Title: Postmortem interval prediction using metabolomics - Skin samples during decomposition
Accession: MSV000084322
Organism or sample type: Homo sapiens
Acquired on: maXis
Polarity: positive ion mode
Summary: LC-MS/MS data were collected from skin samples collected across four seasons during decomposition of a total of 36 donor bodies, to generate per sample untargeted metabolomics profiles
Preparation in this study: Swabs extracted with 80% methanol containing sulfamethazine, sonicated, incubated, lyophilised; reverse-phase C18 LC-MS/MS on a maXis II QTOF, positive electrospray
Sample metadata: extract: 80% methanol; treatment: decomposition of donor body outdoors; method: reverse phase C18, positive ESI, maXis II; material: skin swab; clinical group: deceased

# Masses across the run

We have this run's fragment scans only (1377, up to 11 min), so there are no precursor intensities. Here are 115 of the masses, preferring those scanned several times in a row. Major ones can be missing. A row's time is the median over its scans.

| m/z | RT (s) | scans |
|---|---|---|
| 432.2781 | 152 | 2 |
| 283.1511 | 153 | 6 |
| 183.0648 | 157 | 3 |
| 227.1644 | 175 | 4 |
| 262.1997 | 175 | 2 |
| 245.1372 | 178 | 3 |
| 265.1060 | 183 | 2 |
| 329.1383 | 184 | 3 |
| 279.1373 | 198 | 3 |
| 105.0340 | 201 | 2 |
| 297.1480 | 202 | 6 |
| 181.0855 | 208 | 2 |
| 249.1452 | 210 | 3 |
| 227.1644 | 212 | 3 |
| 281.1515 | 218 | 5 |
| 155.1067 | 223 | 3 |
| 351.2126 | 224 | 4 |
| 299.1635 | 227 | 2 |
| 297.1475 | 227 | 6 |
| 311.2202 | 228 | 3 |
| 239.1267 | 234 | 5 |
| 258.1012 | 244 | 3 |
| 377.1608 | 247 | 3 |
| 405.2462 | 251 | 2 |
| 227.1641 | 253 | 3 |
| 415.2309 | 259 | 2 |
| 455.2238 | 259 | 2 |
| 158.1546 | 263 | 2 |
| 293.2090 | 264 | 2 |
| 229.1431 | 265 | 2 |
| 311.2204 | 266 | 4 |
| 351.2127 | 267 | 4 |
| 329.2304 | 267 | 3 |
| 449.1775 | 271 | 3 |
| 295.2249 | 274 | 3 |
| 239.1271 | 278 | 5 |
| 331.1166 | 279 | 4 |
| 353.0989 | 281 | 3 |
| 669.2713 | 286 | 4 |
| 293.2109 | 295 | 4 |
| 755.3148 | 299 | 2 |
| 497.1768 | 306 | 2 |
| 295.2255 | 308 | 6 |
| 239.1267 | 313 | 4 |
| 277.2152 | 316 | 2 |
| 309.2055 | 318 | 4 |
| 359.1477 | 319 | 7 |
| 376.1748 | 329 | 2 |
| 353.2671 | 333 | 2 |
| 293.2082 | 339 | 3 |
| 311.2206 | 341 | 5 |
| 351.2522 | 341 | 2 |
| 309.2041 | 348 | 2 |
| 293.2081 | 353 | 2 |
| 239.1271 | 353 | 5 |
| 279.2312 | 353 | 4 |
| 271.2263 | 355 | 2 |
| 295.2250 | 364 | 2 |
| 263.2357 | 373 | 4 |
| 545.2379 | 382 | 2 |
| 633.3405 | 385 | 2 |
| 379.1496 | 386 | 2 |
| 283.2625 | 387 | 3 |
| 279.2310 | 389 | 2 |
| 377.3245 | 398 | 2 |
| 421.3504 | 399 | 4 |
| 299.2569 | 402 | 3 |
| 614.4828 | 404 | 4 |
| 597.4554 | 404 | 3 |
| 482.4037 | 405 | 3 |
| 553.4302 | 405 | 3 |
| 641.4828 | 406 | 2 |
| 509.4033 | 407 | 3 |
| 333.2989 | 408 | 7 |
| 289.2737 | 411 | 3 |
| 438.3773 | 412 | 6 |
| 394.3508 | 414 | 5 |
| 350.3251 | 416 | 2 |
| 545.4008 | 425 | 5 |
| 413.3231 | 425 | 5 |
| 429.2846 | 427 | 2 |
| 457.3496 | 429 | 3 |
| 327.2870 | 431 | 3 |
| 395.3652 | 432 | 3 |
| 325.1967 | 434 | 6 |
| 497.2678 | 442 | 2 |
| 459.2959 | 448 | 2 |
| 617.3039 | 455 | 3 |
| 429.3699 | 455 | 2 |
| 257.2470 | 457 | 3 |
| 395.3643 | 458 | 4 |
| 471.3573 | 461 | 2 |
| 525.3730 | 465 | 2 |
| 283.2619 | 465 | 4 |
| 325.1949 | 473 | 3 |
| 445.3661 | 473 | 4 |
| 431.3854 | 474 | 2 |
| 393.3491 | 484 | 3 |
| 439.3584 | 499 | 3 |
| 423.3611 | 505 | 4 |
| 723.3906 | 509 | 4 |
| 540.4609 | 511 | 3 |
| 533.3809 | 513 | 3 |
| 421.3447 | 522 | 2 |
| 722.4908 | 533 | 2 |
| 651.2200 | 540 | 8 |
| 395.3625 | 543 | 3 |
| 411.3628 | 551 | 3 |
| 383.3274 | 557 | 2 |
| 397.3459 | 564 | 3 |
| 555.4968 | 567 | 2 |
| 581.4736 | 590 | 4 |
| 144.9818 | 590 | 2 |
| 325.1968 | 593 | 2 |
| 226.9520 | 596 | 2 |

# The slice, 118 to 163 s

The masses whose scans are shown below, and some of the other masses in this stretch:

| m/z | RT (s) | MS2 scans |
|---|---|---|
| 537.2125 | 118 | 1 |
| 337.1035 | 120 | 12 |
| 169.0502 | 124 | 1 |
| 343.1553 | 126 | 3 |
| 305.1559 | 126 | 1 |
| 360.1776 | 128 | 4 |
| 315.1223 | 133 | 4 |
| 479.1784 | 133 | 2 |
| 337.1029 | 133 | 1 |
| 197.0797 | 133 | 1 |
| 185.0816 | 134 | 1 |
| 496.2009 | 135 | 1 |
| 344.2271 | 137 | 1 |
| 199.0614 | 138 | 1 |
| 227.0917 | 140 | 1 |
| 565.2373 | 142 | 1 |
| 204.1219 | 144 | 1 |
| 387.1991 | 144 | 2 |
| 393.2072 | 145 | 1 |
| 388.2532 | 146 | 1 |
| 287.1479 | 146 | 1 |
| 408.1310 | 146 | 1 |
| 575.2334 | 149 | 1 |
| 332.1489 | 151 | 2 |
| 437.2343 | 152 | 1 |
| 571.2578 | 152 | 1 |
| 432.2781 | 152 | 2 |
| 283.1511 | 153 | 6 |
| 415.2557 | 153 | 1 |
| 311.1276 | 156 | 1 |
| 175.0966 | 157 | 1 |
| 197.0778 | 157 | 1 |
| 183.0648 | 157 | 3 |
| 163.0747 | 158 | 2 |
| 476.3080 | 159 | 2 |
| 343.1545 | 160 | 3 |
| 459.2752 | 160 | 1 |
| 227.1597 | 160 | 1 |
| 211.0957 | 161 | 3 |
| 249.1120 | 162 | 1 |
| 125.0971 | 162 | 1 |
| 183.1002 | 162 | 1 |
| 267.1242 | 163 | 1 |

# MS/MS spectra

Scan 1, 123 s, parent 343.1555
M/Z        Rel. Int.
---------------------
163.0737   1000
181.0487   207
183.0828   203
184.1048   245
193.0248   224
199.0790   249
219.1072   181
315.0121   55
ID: [M+H]+ of C20H22O5; best candidate, uncertain: Di(propylene glycol) dibenzoate, CC(COCC(C)OC(=O)c1ccccc1)OC(=O)c1ccccc1. This scan alone may not settle the call.
Fragment ions:
181.0487 = C9H9O4+
163.0737 = C10H11O2+
Structure candidates for C20H22O5 [M+H]+, most likely first:
Di(propylene glycol) dibenzoate, CC(COCC(C)OC(=O)c1ccccc1)OC(=O)c1ccccc1, p=0.51
3-(3-benzoyloxypropoxy)propyl benzoate, O=C(OCCCOCCCOC(=O)c1ccccc1)c1ccccc1, p=0.07
2-(2-benzoyloxypropoxy)propyl benzoate, CC(COC(=O)c1ccccc1)OCC(C)OC(=O)c1ccccc1, p=0.06
other, p=0.36

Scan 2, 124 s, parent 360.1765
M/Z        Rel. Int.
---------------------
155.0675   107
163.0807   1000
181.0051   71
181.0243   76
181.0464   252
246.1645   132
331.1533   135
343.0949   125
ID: Ion formula C20H26NO5+; adduct and structure open. This scan alone may not settle the call. Some main peaks are unassigned, so the spectrum may be mixed.

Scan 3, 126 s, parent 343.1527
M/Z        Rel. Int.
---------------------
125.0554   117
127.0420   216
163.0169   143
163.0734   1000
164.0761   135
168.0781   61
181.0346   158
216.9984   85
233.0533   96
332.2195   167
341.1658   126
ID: Ion formula C20H23O5+; adduct and structure open. This scan alone may not settle the call. Some main peaks are unassigned, so the spectrum may be mixed.

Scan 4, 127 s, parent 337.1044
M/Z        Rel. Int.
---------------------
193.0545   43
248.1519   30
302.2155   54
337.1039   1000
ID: Tentative composition C18H18NaO5+. This scan alone may not settle the call.

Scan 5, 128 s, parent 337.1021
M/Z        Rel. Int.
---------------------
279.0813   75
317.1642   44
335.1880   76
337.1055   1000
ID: Tentative composition C18H18NaO5+. This scan alone may not settle the call.

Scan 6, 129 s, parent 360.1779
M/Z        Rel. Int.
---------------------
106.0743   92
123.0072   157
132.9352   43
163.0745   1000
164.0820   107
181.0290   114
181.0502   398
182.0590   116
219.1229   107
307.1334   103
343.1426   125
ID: [M+NH4]+ of C20H22O5; probably Di(propylene glycol) dibenzoate, CC(COCC(C)OC(=O)c1ccccc1)OC(=O)c1ccccc1 or a near isomer. This scan alone may not settle the call.
Fragment ions:
307.1334 = C20H19O3+ loss of 2 H2O + NH3
219.1229 = C10H19O5+
182.0590 = C12H8NO+
181.0502 = C9H9O4+
163.0745 = C10H11O2+
Structure candidates for C20H22O5 [M+NH4]+, most likely first:
Di(propylene glycol) dibenzoate, CC(COCC(C)OC(=O)c1ccccc1)OC(=O)c1ccccc1, p=0.42
2-(2-benzoyloxypropoxy)propyl benzoate, CC(COC(=O)c1ccccc1)OCC(C)OC(=O)c1ccccc1, p=0.17
2-(1-benzoyloxypropan-2-yloxy)propyl benzoate, CC(COC(=O)c1ccccc1)OC(C)COC(=O)c1ccccc1, p=0.09
3-(3-benzoyloxypropoxy)propyl benzoate, O=C(OCCCOCCCOC(=O)c1ccccc1)c1ccccc1, p=0.07
other, p=0.25

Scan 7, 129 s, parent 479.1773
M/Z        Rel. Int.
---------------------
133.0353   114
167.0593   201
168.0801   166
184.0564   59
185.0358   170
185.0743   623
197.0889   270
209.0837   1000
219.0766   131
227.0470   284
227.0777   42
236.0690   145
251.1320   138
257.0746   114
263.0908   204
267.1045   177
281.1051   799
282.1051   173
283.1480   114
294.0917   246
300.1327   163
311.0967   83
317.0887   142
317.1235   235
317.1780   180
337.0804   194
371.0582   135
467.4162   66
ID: Ion formula C20H31O13+; adduct and structure open. This scan alone may not settle the call. Some main peaks are unassigned, so the spectrum may be mixed.

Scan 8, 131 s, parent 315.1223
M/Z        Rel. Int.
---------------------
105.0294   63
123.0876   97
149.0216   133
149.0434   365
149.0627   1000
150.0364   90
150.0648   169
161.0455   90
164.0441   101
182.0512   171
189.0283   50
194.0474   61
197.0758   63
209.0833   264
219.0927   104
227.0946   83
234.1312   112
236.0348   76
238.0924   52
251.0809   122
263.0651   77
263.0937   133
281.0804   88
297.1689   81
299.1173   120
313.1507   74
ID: Tentative composition C18H19O5+. This scan alone may not settle the call. Some main peaks are unassigned, so the spectrum may be mixed.

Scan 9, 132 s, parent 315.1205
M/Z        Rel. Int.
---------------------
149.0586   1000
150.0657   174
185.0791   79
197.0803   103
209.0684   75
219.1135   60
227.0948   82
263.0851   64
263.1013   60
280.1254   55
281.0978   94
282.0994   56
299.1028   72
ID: [M+H]+ of C18H18O5, probably Diethylene glycol dibenzoate, O=C(OCCOCCOC(=O)c1ccccc1)c1ccccc1. This scan alone may not settle the call.
Fragment ions:
197.0803 = C10H13O4+
185.0791 = C9H13O4+
149.0586 = C9H9O2+
Structure candidates for C18H18O5 [M+H]+, most likely first:
Diethylene glycol dibenzoate, O=C(OCCOCCOC(=O)c1ccccc1)c1ccccc1, p=0.87
other, p=0.13

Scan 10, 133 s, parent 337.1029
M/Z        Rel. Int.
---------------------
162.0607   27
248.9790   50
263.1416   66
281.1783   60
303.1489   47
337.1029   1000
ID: Tentative composition C18H18NaO5+. Another ion of the same compound would help confirm this.

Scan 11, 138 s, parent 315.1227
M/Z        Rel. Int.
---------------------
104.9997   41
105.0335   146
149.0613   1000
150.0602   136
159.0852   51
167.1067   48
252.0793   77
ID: [M+H]+ of C18H18O5, probably Diethylene glycol dibenzoate, O=C(OCCOCCOC(=O)c1ccccc1)c1ccccc1.
Fragment ions:
167.1067 = C10H15O2+
149.0613 = C9H9O2+
105.0335 = C7H5O+ benzoyl
Structure candidates for C18H18O5 [M+H]+, most likely first:
Diethylene glycol dibenzoate, O=C(OCCOCCOC(=O)c1ccccc1)c1ccccc1, p=0.83
other, p=0.17

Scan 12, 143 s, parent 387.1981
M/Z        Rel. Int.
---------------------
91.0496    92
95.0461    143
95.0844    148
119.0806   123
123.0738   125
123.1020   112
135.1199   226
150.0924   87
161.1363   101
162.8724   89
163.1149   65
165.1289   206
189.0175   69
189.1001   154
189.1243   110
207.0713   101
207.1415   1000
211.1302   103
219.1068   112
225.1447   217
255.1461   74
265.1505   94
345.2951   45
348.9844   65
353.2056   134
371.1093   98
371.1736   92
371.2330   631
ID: Tentative composition C19H31O8+. Some main peaks are unassigned, so the spectrum may be mixed.

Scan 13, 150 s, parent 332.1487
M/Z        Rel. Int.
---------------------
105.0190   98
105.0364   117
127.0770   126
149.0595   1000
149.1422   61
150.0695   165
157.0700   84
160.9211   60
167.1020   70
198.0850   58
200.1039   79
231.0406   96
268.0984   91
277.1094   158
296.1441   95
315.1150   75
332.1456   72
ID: Ion formula C18H22NO5+; adduct and structure open. This scan alone may not settle the call.
Fragment ions:
332.1456 = precursor
268.0984 = C16H14NO3+
149.0595 = C9H9O2+
127.0770 = C7H11O2+
105.0190 = C3H5O4+

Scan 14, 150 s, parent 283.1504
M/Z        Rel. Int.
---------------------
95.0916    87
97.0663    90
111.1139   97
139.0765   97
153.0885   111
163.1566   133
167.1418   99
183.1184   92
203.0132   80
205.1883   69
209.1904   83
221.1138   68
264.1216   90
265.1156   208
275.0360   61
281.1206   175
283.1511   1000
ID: Tentative composition C15H23O5+. This scan alone may not settle the call.

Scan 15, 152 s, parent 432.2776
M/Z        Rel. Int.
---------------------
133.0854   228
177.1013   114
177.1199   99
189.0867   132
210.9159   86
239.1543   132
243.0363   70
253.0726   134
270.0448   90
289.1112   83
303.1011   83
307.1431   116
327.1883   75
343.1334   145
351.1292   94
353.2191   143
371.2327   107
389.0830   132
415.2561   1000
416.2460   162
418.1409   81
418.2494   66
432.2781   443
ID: Tentative composition C18H42NO10+. Another ion of the same compound would help confirm this.
Fragment ions:
432.2781 = precursor
416.2460 = C17H38NO10+ loss of CH4
415.2561 = C18H39O10+ loss of NH3
353.2191 = C16H33O8+
289.1112 = C9H21O10+
133.0854 = C6H13O3+

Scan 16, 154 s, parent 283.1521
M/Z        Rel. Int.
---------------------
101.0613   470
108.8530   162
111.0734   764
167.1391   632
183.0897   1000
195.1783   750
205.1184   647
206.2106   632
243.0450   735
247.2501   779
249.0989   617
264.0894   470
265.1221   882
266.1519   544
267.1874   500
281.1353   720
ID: Tentative composition C15H23O5+. This scan alone may not settle the call. Some main peaks are unassigned, so the spectrum may be mixed.

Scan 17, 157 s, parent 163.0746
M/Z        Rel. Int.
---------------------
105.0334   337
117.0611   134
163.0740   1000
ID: Ion formula C10H11O2+; adduct and structure open. This scan alone may not settle the call.
Fragment ions:
163.0740 = precursor
105.0334 = C7H5O+ loss of C3H6O
Structure candidates for C10H10O2 [M+H]+, most likely first:
Benzoylacetone, CC(=O)CC(=O)c1ccccc1, p=0.26
Allyl benzoate, C=CCOC(=O)c1ccccc1, p=0.13
cyclopropyl benzoate, O=C(OC1CC1)c1ccccc1, p=0.03
other, p=0.58

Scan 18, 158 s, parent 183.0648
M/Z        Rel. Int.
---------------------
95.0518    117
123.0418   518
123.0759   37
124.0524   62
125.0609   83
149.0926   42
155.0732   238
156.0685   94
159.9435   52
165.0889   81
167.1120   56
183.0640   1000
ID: Ion formula C9H11O4+; adduct and structure open. This scan alone may not settle the call.

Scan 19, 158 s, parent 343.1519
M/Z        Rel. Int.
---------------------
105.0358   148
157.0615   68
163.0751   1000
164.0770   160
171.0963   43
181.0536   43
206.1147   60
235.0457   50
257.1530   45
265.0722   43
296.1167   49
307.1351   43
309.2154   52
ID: [M+H]+ of C20H22O5; best candidate, uncertain: Di(propylene glycol) dibenzoate, CC(COCC(C)OC(=O)c1ccccc1)OC(=O)c1ccccc1. This scan alone may not settle the call.
Fragment ions:
307.1351 = C20H19O3+ loss of 2 H2O
257.1530 = C17H21O2+ loss of C3H2O3
163.0751 = C10H11O2+
Structure candidates for C20H22O5 [M+H]+, most likely first:
Di(propylene glycol) dibenzoate, CC(COCC(C)OC(=O)c1ccccc1)OC(=O)c1ccccc1, p=0.59
2-(2-benzoyloxypropoxy)propyl benzoate, CC(COC(=O)c1ccccc1)OCC(C)OC(=O)c1ccccc1, p=0.08
3-(3-benzoyloxypropoxy)propyl benzoate, O=C(OCCCOCCCOC(=O)c1ccccc1)c1ccccc1, p=0.06
other, p=0.27

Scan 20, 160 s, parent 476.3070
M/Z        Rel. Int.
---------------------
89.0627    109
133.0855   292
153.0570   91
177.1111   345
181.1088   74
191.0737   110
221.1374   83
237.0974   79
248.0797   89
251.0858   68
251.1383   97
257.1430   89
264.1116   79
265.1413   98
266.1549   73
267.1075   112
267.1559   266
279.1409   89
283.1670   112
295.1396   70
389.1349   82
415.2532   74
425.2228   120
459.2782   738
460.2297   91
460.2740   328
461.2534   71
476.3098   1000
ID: Tentative composition C20H46NO11+.
Fragment ions:
476.3098 = precursor
460.2740 = C19H42NO11+ loss of CH4
459.2782 = C20H43O11+ loss of NH3
415.2532 = C18H39O10+ loss of C2H7NO
237.0974 = C9H17O7+
221.1374 = C10H21O5+
181.1088 = C7H17O5+
177.1111 = C8H17O4+
133.0855 = C6H13O3+

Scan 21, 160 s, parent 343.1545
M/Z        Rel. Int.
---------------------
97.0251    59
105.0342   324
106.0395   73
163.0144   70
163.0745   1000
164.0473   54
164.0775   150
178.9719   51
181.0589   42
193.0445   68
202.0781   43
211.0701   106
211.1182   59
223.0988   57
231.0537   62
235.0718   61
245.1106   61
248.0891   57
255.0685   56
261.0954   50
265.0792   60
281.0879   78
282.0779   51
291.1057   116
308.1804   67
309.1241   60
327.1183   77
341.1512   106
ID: [M+H]+ of C20H22O5; best candidate, uncertain: Di(propylene glycol) dibenzoate, CC(COCC(C)OC(=O)c1ccccc1)OC(=O)c1ccccc1. Likely class: Benzene and substituted derivatives.
Fragment ions:
223.0988 = C12H15O4+
163.0745 = C10H11O2+
105.0342 = C7H5O+
Structure candidates for C20H22O5 [M+H]+, most likely first:
Di(propylene glycol) dibenzoate, CC(COCC(C)OC(=O)c1ccccc1)OC(=O)c1ccccc1, p=0.60
2-(2-benzoyloxypropoxy)propyl benzoate, CC(COC(=O)c1ccccc1)OCC(C)OC(=O)c1ccccc1, p=0.07
3-(3-benzoyloxypropoxy)propyl benzoate, O=C(OCCCOCCCOC(=O)c1ccccc1)c1ccccc1, p=0.05
other, p=0.28

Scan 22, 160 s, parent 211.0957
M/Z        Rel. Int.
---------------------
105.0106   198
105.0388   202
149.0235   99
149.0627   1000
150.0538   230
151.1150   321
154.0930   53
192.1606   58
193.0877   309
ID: Tentative composition C11H15O4+. This scan alone may not settle the call. Some main peaks are unassigned, so the spectrum may be mixed.

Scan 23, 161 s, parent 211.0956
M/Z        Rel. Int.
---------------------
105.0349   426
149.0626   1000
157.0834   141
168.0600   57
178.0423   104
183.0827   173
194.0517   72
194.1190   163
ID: Tentative composition C11H15O4+. Some main peaks are unassigned, so the spectrum may be mixed.

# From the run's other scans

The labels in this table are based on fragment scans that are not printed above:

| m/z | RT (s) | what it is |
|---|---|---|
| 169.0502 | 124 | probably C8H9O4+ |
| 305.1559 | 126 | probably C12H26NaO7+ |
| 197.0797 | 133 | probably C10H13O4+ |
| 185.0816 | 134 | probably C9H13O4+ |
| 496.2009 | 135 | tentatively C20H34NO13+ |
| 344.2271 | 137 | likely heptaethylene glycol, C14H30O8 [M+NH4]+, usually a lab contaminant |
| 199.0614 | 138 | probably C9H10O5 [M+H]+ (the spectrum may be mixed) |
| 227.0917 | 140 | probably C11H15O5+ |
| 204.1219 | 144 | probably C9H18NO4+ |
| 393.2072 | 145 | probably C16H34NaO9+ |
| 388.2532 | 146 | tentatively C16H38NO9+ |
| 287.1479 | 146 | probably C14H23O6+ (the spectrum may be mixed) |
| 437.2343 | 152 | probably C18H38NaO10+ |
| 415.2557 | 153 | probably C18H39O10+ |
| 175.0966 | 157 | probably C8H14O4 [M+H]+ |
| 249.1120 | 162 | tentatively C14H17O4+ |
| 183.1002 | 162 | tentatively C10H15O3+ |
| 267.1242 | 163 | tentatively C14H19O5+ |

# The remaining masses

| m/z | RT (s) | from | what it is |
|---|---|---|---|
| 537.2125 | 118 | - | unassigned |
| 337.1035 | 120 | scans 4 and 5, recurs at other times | tentatively C18H18NaO5+ (perhaps background, or a peak's tail) |
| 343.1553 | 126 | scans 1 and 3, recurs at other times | tentatively Di(propylene glycol) dibenzoate, C20H22O5 [M+H]+, usually a lab contaminant (perhaps background, or a peak's tail) |
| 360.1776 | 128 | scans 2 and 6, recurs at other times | likely Di(propylene glycol) dibenzoate or an isomer, C20H22O5 [M+NH4]+, usually a lab contaminant (perhaps background, or a peak's tail) |
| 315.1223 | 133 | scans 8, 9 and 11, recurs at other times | likely Diethylene glycol dibenzoate, C18H18O5 [M+H]+, usually a lab contaminant (perhaps background, or a peak's tail) |
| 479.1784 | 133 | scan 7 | probably C20H31O13+ (the spectrum may be mixed) |
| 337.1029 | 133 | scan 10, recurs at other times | tentatively C18H18NaO5+ (perhaps background, or a peak's tail) |
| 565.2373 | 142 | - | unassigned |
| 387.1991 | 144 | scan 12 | tentatively C19H31O8+ (the spectrum may be mixed) |
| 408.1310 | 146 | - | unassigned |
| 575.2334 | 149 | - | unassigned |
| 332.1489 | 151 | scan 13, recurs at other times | probably C18H22NO5+ (perhaps background, or a peak's tail) |
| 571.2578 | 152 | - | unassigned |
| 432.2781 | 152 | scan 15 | tentatively C18H42NO10+ |
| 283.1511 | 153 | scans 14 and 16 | tentatively C15H23O5+ |
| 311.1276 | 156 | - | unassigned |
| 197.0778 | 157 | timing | probably [M+Na]+ of the molecule that gives 175.0966 (C8H14O4) |
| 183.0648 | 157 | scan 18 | probably C9H11O4+ |
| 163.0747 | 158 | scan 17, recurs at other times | probably C10H11O2+ (perhaps background, or a peak's tail) |
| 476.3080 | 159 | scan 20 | tentatively C20H46NO11+ |
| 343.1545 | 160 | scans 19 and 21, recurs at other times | tentatively Di(propylene glycol) dibenzoate, C20H22O5 [M+H]+, usually a lab contaminant (perhaps background, or a peak's tail) |
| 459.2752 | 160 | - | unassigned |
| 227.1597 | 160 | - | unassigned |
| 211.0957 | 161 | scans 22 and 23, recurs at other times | tentatively C11H15O4+ (the spectrum may be mixed) (perhaps background, or a peak's tail) |
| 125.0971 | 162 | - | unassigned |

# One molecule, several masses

- At 157 s, 2 masses probably come from one molecule, C8H14O4: 175.0966 [M+H]+ and 197.0778 [M+Na]+.